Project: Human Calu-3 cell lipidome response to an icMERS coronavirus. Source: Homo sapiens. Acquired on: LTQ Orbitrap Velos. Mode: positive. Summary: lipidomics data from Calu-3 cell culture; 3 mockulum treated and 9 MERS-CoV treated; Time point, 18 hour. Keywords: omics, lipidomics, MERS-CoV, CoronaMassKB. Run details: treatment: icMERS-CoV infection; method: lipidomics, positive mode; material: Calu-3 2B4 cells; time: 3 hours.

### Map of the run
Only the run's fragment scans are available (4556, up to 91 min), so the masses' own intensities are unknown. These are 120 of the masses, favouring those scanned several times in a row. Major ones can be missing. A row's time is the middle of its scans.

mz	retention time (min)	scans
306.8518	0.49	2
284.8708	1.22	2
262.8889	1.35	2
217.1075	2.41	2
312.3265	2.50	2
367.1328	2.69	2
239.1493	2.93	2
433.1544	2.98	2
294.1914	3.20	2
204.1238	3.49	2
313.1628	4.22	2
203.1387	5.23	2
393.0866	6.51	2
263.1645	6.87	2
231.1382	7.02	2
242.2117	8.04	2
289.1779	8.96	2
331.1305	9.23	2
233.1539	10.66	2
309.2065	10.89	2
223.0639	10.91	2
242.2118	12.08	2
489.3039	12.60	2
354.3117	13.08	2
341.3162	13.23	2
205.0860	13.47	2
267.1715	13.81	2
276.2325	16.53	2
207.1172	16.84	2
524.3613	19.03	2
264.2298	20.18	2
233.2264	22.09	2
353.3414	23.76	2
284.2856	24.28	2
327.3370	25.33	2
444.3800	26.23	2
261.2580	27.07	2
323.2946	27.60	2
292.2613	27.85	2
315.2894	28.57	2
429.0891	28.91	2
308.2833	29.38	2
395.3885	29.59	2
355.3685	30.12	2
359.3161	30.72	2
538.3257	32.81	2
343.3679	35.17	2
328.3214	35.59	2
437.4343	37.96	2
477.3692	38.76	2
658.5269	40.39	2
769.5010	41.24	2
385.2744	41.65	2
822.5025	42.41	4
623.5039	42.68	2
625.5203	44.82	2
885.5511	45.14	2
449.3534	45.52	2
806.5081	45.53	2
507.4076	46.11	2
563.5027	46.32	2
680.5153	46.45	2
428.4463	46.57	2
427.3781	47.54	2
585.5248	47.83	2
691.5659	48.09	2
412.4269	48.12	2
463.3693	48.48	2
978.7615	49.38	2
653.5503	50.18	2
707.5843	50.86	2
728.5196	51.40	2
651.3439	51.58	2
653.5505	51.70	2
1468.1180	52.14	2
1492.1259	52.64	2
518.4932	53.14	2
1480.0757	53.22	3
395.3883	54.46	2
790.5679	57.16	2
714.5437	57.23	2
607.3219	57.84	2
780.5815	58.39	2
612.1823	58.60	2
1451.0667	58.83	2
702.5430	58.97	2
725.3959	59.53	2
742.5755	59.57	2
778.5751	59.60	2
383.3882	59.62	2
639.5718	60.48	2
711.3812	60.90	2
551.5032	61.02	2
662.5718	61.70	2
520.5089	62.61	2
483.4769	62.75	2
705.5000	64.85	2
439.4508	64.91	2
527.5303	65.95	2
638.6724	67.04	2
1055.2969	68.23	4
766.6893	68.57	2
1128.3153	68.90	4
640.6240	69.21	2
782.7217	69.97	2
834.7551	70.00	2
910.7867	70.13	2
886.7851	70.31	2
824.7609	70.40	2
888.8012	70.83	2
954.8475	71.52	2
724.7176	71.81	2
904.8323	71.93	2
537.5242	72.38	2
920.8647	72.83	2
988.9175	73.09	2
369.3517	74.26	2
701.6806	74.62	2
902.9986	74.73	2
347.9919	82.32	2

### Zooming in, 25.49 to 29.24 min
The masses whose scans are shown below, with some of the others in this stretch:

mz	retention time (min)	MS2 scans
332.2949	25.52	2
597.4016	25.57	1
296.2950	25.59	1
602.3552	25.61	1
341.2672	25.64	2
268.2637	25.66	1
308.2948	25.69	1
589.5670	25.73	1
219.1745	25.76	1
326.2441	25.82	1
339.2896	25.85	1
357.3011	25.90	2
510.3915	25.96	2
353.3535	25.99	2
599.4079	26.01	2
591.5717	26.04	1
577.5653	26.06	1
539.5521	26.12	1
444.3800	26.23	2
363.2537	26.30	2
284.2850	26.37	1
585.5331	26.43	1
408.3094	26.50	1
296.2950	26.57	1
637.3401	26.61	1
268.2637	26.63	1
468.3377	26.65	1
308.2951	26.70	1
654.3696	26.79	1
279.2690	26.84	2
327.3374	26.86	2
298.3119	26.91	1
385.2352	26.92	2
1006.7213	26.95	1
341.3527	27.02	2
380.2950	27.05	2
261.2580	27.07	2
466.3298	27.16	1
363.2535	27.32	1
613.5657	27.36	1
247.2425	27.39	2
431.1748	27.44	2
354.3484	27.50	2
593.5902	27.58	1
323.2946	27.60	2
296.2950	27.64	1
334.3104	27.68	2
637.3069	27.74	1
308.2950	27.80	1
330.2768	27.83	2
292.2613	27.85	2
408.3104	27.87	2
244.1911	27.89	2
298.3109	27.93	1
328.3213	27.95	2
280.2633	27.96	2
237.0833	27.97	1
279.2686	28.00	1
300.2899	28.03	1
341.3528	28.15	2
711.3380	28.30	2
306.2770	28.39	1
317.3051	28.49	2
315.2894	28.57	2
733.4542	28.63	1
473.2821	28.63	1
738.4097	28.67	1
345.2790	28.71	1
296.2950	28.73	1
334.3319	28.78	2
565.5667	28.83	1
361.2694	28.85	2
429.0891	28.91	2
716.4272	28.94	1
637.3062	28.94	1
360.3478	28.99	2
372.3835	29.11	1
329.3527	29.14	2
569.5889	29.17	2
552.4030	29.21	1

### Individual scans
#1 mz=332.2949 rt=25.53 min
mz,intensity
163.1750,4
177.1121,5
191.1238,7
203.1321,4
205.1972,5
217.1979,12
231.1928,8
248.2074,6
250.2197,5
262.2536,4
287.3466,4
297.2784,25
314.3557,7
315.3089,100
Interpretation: The ion is C22H38NO+. This scan alone may not settle the call. Much of the strong signal is not assigned to this ion.

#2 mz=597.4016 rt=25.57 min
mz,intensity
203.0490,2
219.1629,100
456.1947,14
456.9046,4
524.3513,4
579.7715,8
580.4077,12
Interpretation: [M+NH4]+ of C34H49N3O5; best candidate, uncertain: Cn1c(=O)n(Cc2cc(C(C)(C)C)c(O)c(C(C)(C)C)c2)c(=O)n(Cc2cc(C(C)(C)C)c(O)c(C(C)(C)C)c2)c1=O. Another ion of the same compound would help confirm this. Confidence 0.69.
Peak formulas, by exact mass:
  219.1629: C14H21NO+•

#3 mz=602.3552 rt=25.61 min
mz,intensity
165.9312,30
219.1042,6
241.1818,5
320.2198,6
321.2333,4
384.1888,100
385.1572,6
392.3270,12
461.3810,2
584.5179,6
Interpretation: Elutes with scan 2, and the two masses fit one molecule, C34H49N3O5, as [M+NH4]+ there and [M+Na]+ here. [M+Na]+ of C34H49N3O5; best candidate, uncertain: Cn1c(=O)n(Cc2cc(C(C)(C)C)c(O)c(C(C)(C)C)c2)c(=O)n(Cc2cc(C(C)(C)C)c(O)c(C(C)(C)C)c2)c1=O. This scan alone may not settle the call. Confidence 0.70.
Candidates for C34H49N3O5 [M+Na]+, with the chance of each:
  Cn1c(=O)n(Cc2cc(C(C)(C)C)c(O)c(C(C)(C)C)c2)c(=O)n(Cc2cc(C(C)(C)C)c(O)c(C(C)(C)C)c2)c1=O 0.70
  something else 0.30
Peak formulas, by exact mass:
  321.2333: C22H29N2+
  384.1888: C19H27N3NaO4+

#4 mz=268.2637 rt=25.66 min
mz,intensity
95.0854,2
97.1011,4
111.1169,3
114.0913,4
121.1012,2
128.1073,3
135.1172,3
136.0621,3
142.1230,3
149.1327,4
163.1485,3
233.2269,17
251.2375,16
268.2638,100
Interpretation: The ion is C17H34NO+. Confidence 0.98.
Peak formulas, by exact mass:
  95.0854: C7H11+
  97.1011: C7H13+
  111.1169: C8H15+
  114.0913: C6H12NO+
  121.1012: C9H13+
  128.1073: C7H14NO+
  135.1172: C10H15+
  142.1230: C8H16NO+
  233.2269: C17H29+ (loss of H2O + NH3)
  251.2375: C17H31O+ (loss of NH3)
  268.2638: precursor

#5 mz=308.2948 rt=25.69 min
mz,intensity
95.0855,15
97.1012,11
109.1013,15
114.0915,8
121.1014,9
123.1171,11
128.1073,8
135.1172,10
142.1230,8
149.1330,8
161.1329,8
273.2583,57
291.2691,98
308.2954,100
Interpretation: The ion is C20H38NO+. Confidence 0.99.
Peak formulas, by exact mass:
  95.0855: C7H11+
  97.1012: C7H13+
  109.1013: C8H13+
  114.0915: C6H12NO+
  121.1014: C9H13+
  123.1171: C9H15+
  128.1073: C7H14NO+
  135.1172: C10H15+
  142.1230: C8H16NO+
  149.1330: C11H17+
  161.1329: C12H17+
  273.2583: C20H33+ (loss of H2O + NH3)
  291.2691: C20H35O+ (loss of NH3)
  308.2954: precursor

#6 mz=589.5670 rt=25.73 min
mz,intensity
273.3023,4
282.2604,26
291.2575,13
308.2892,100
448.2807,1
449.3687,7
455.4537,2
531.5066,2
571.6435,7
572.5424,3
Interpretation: Best ion formula, uncertain: C38H73N2O2+. This scan alone may not settle the call. Much of the strong signal is not assigned to this ion.

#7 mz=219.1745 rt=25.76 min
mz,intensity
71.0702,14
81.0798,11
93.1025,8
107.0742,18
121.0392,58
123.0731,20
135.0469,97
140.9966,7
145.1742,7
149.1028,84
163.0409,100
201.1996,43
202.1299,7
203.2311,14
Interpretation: Best ion formula, uncertain: C15H23O+. This scan alone may not settle the call. Much of the strong signal is not assigned to this ion.

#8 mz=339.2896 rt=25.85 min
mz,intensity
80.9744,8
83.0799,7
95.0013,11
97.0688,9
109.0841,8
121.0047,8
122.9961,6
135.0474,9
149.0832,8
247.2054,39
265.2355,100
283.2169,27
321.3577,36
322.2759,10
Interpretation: The ion is C21H39O3+. This scan alone may not settle the call. Much of the strong signal is not assigned to this ion.

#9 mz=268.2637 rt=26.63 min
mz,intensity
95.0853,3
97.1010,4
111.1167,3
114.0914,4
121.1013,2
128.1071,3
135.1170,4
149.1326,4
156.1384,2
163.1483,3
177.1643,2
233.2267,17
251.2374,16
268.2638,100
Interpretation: The ion is C17H34NO+. Confidence 0.97.
Peak formulas, by exact mass:
  95.0853: C7H11+
  97.1010: C7H13+
  111.1167: C8H15+
  114.0914: C6H12NO+
  121.1013: C9H13+
  128.1071: C7H14NO+
  135.1170: C10H15+
  156.1384: C9H18NO+
  233.2267: C17H29+ (loss of H2O + NH3)
  251.2374: C17H31O+ (loss of NH3)
  268.2638: precursor

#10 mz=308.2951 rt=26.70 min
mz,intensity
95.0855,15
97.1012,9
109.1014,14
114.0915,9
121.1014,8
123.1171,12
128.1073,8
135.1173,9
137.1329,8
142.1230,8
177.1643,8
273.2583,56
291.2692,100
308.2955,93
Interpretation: The ion is C20H38NO+. Confidence 0.99.
Peak formulas, by exact mass:
  95.0855: C7H11+
  97.1012: C7H13+
  109.1014: C8H13+
  114.0915: C6H12NO+
  121.1014: C9H13+
  123.1171: C9H15+
  128.1073: C7H14NO+
  135.1173: C10H15+
  137.1329: C10H17+
  142.1230: C8H16NO+
  177.1643: C13H21+
  273.2583: C20H33+ (loss of H2O + NH3)
  291.2692: C20H35O+ (loss of NH3)
  308.2955: precursor

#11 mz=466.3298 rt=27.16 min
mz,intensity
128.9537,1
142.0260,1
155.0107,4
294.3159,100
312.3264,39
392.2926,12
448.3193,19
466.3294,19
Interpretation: C23H49NO6P+; most likely C23H48NO6P as [M+H]+. No structure assigned. Confidence 0.98. Likely class: Glycerophospholipids.
Peak formulas, by exact mass:
  294.3159: C20H40N+
  312.3264: C20H42NO+
  392.2926: C20H43NO4P+ (loss of C3H6O2)
  448.3193: C23H47NO5P+ (loss of H2O)
  466.3294: precursor

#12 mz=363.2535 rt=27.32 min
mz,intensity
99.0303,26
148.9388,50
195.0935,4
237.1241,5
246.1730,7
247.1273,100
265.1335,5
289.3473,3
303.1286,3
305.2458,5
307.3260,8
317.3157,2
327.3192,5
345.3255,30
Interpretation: The ion is C22H35O4+. This scan alone may not settle the call. Much of the strong signal is not assigned to this ion.

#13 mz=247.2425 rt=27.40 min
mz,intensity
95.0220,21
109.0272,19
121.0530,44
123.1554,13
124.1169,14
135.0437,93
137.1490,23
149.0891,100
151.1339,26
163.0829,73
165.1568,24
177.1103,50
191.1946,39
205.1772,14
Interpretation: The ion is C18H31+. This scan alone may not settle the call. Much of the strong signal is not assigned to this ion.

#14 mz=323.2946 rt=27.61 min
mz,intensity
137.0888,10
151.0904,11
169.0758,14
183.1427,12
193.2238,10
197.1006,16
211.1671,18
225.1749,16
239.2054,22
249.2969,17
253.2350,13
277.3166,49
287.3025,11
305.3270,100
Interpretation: The ion is C21H39O2+. This scan alone may not settle the call. Much of the strong signal is not assigned to this ion.

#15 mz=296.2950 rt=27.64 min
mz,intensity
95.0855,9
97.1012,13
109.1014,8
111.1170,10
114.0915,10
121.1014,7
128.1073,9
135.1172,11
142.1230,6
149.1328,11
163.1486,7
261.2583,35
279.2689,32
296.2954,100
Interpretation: The ion is C19H38NO+. Confidence 0.99.
Peak formulas, by exact mass:
  95.0855: C7H11+
  97.1012: C7H13+
  109.1014: C8H13+
  111.1170: C8H15+
  114.0915: C6H12NO+
  121.1014: C9H13+
  128.1073: C7H14NO+
  135.1172: C10H15+
  142.1230: C8H16NO+
  149.1328: C11H17+
  261.2583: C19H33+ (loss of H2O + NH3)
  279.2689: C19H35O+ (loss of NH3)
  296.2954: precursor

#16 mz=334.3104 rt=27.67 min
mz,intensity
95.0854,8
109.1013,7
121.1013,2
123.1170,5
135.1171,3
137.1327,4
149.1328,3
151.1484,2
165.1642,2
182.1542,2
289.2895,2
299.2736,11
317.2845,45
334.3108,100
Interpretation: The ion is C22H40NO+. Confidence 1.00.
Peak formulas, by exact mass:
  95.0854: C7H11+
  109.1013: C8H13+
  121.1013: C9H13+
  123.1170: C9H15+
  135.1171: C10H15+
  137.1327: C10H17+
  149.1328: C11H17+
  151.1484: C11H19+
  165.1642: C12H21+
  182.1542: C11H20NO+
  289.2895: C21H37+ (loss of CH3NO)
  299.2736: C22H35+ (loss of H2O + NH3)
  317.2845: C22H37O+ (loss of NH3)
  334.3108: precursor

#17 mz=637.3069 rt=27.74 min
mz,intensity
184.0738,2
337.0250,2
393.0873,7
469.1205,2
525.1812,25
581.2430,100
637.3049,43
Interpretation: Ranked ion formulas (unconfirmed): C29H49O15+, score 0.89. The first would be C29H48O15 as [M+H]+. If C29H49O15+: fragment formulas: 581.2430 C25H41O15+, 525.1812 C21H33O15+, 393.0873 C11H21O15+.

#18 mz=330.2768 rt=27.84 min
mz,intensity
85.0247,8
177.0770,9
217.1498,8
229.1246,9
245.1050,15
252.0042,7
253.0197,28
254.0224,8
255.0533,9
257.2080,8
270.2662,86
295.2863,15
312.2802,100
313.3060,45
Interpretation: The ion is C20H37NNaO+. Another ion of the same compound would help confirm this.

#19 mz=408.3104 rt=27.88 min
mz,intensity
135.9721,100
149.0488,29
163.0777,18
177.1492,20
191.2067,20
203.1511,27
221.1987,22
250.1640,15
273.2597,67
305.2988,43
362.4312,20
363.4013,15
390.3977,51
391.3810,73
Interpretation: Best ion formula, uncertain: C24H42NO4+. This scan alone may not settle the call. Much of the strong signal is not assigned to this ion.

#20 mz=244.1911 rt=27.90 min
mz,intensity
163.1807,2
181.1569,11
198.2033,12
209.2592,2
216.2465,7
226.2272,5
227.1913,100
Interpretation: The ion is C13H26NO3+. This scan alone may not settle the call. Much of the strong signal is not assigned to this ion.

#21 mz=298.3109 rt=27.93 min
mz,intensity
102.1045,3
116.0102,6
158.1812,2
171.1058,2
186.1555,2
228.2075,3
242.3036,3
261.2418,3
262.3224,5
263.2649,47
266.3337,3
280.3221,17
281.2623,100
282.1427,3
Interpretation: Best ion formula, uncertain: C19H40NO+.

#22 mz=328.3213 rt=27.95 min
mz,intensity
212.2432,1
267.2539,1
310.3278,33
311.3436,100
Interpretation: The ion is C20H42NO2+. Much of the strong signal is not assigned to this ion.

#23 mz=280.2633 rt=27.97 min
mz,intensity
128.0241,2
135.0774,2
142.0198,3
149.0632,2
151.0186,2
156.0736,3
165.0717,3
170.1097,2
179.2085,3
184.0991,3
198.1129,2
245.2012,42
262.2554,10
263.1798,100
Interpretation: The ion is C18H34NO+. This scan alone may not settle the call. Much of the strong signal is not assigned to this ion.

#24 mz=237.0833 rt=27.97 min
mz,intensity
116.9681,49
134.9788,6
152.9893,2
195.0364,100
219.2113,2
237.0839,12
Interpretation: Reads as inorganic or metal-containing ion. Confidence 0.93.

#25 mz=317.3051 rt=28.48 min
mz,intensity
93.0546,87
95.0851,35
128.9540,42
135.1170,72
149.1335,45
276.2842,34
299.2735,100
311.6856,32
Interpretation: The ion is C19H41O3+. Confidence 0.95.
Peak formulas, by exact mass:
  93.0546: C3H9O3+
  95.0851: C7H11+
  135.1170: C10H15+
  149.1335: C11H17+

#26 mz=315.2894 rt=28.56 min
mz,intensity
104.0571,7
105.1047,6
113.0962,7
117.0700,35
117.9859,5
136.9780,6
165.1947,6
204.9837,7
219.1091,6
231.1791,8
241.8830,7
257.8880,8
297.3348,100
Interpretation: Best ion formula, uncertain: C19H39O3+. This scan alone may not settle the call.

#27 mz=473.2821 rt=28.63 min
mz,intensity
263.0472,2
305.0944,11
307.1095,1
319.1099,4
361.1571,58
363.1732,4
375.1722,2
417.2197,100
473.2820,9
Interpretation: C28H42O4P+; most likely C28H41O4P as [M+H]+. No structure assigned. Confidence 0.92. Likely class: Organic phosphoric acids and derivatives.
Candidates for C28H41O4P [M+H]+, with the chance of each:
  CC(C)(C)c1cc2c(c(C(C)(C)C)c1)OP(=O)(O)Oc1c-2cc(C(C)(C)C)cc1C(C)(C)C 0.49
  CCCc1cc2c(c(C(C)(C)C)c1)OP(=O)(O)Oc1c(cc(CCC)cc1C(C)(C)C)CC2 0.03
  something else 0.48
Peak formulas, by exact mass:
  305.0944: C16H18O4P+
  361.1571: C20H26O4P+
  417.2197: C24H34O4P+ (loss of C4H8)
  473.2820: precursor

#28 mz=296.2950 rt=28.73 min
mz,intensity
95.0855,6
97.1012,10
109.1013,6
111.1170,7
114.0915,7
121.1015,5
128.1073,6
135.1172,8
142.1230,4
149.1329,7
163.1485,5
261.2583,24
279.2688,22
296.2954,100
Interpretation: The ion is C19H38NO+. Confidence 1.00. Likely class: Fatty Acyls.
Peak formulas, by exact mass:
  95.0855: C7H11+
  97.1012: C7H13+
  109.1013: C8H13+
  111.1170: C8H15+
  114.0915: C6H12NO+
  121.1015: C9H13+
  128.1073: C7H14NO+
  135.1172: C10H15+
  142.1230: C8H16NO+
  149.1329: C11H17+
  261.2583: C19H33+ (loss of H2O + NH3)
  279.2688: C19H35O+ (loss of NH3)
  296.2954: precursor

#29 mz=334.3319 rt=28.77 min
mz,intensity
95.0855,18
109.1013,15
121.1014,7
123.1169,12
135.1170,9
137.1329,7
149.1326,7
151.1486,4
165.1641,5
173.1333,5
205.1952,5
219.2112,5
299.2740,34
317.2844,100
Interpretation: Best ion formula, uncertain: C19H44NO3+. Another ion of the same compound would help confirm this.

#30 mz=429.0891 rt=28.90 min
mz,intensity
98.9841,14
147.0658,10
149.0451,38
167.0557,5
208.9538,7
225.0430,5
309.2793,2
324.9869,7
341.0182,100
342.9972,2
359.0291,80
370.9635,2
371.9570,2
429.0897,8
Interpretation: Reads as siloxane background ion. Confidence 0.95.

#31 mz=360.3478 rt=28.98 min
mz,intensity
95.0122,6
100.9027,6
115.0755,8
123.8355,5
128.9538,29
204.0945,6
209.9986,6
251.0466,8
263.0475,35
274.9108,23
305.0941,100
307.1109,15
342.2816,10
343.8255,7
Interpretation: Best ion formula, uncertain: C21H46NO3+. This scan alone may not settle the call.

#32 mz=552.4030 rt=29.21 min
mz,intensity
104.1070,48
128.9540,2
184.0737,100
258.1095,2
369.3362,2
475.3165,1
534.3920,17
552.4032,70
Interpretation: lysophosphatidylcholine; LPC 20:0; C28H58NO7P; [M+H]+. The spectrum gives chain length, not branching or attachment site.
Peak formulas, by exact mass:
  104.1070: C5H14NO+
  184.0737: C5H15NO4P+
  534.3920: C28H57NO6P+ (loss of H2O)
  552.4032: precursor

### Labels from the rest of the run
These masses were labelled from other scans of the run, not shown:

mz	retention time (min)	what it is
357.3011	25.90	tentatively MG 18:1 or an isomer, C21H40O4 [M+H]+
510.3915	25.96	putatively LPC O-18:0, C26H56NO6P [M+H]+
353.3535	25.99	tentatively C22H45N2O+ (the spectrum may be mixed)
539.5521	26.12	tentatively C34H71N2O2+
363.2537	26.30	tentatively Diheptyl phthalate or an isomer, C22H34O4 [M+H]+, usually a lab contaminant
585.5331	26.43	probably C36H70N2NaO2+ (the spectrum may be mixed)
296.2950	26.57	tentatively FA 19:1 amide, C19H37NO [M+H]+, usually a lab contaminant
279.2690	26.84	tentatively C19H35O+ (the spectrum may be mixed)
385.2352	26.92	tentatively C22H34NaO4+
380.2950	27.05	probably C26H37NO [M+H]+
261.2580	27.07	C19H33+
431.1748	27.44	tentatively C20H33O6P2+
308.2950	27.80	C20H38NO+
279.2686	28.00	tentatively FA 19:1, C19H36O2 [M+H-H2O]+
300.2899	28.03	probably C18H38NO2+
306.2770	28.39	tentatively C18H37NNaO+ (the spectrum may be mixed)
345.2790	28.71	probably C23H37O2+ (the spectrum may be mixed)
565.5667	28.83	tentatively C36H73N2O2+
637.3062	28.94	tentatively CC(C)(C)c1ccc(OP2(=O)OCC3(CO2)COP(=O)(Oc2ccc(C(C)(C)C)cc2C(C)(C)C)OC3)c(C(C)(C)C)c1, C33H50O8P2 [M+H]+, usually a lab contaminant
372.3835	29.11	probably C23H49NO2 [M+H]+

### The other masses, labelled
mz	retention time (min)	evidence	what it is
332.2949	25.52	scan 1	probably C22H38NO+ (the spectrum may be mixed)
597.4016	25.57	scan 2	tentatively Cn1c(=O)n(Cc2cc(C(C)(C)C)c(O)c(C(C)(C)C)c2)c(=O)n(Cc2cc(C(C)(C)C)c(O)c(C(C)(C)C)c2)c1=O, C34H49N3O5 [M+NH4]+, usually a lab contaminant
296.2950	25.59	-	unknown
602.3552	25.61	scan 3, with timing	probably [M+Na]+ of the molecule that gives 597.4016 (C34H49N3O5), usually a lab contaminant
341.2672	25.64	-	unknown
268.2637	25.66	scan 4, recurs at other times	C17H34NO+ (perhaps background, or a peak's tail)
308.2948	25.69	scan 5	C20H38NO+
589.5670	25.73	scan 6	tentatively C38H73N2O2+ (the spectrum may be mixed)
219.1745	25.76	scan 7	tentatively C15H23O+ (the spectrum may be mixed)
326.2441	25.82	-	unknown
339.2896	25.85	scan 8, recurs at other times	probably C21H39O3+ (the spectrum may be mixed) (perhaps background, or a peak's tail)
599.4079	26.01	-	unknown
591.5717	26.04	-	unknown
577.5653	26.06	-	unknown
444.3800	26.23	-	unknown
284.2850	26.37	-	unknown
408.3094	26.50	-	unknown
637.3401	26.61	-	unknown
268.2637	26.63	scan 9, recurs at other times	C17H34NO+ (perhaps background, or a peak's tail)
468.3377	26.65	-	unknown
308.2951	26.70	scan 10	C20H38NO+
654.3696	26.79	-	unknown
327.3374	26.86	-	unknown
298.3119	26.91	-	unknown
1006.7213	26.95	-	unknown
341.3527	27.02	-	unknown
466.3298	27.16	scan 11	probably C23H48NO6P [M+H]+
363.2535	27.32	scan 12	probably C22H35O4+ (the spectrum may be mixed)
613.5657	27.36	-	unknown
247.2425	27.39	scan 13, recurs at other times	probably C18H31+ (the spectrum may be mixed) (perhaps background, or a peak's tail)
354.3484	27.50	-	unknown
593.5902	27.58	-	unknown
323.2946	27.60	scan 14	probably C21H39O2+ (the spectrum may be mixed)
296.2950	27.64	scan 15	C19H38NO+
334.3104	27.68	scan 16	C22H40NO+
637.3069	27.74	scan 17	unknown
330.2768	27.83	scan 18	probably C20H37NNaO+
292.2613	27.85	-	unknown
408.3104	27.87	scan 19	tentatively C24H42NO4+ (the spectrum may be mixed)
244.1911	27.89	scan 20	probably C13H26NO3+ (the spectrum may be mixed)
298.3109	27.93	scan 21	tentatively C19H40NO+
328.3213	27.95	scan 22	probably C20H42NO2+ (the spectrum may be mixed)
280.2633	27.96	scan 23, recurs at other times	probably C18H34NO+ (the spectrum may be mixed) (perhaps background, or a peak's tail)
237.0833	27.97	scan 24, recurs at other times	probably an inorganic or metal-containing ion (perhaps background, or a peak's tail)
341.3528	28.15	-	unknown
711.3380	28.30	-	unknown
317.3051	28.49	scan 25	C19H41O3+
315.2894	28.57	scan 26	tentatively C19H39O3+
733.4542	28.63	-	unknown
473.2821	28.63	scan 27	probably C28H41O4P [M+H]+
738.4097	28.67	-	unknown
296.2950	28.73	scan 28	C19H38NO+
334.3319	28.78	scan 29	tentatively C19H44NO3+
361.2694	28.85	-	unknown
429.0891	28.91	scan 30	probably a siloxane background ion
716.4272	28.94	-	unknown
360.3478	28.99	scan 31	tentatively C21H46NO3+
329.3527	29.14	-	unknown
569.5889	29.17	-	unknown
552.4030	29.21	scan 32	LPC 20:0, C28H58NO7P [M+H]+

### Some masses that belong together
- At 25.57 min, 2 masses probably come from one molecule, tentatively Cn1c(=O)n(Cc2cc(C(C)(C)C)c(O)c(C(C)(C)C)c2)c(=O)n(Cc2cc(C(C)(C)C)c(O)c(C(C)(C)C)c2)c1=O (C34H49N3O5), usually a lab contaminant: 597.4016 [M+NH4]+ and 602.3552 [M+Na]+.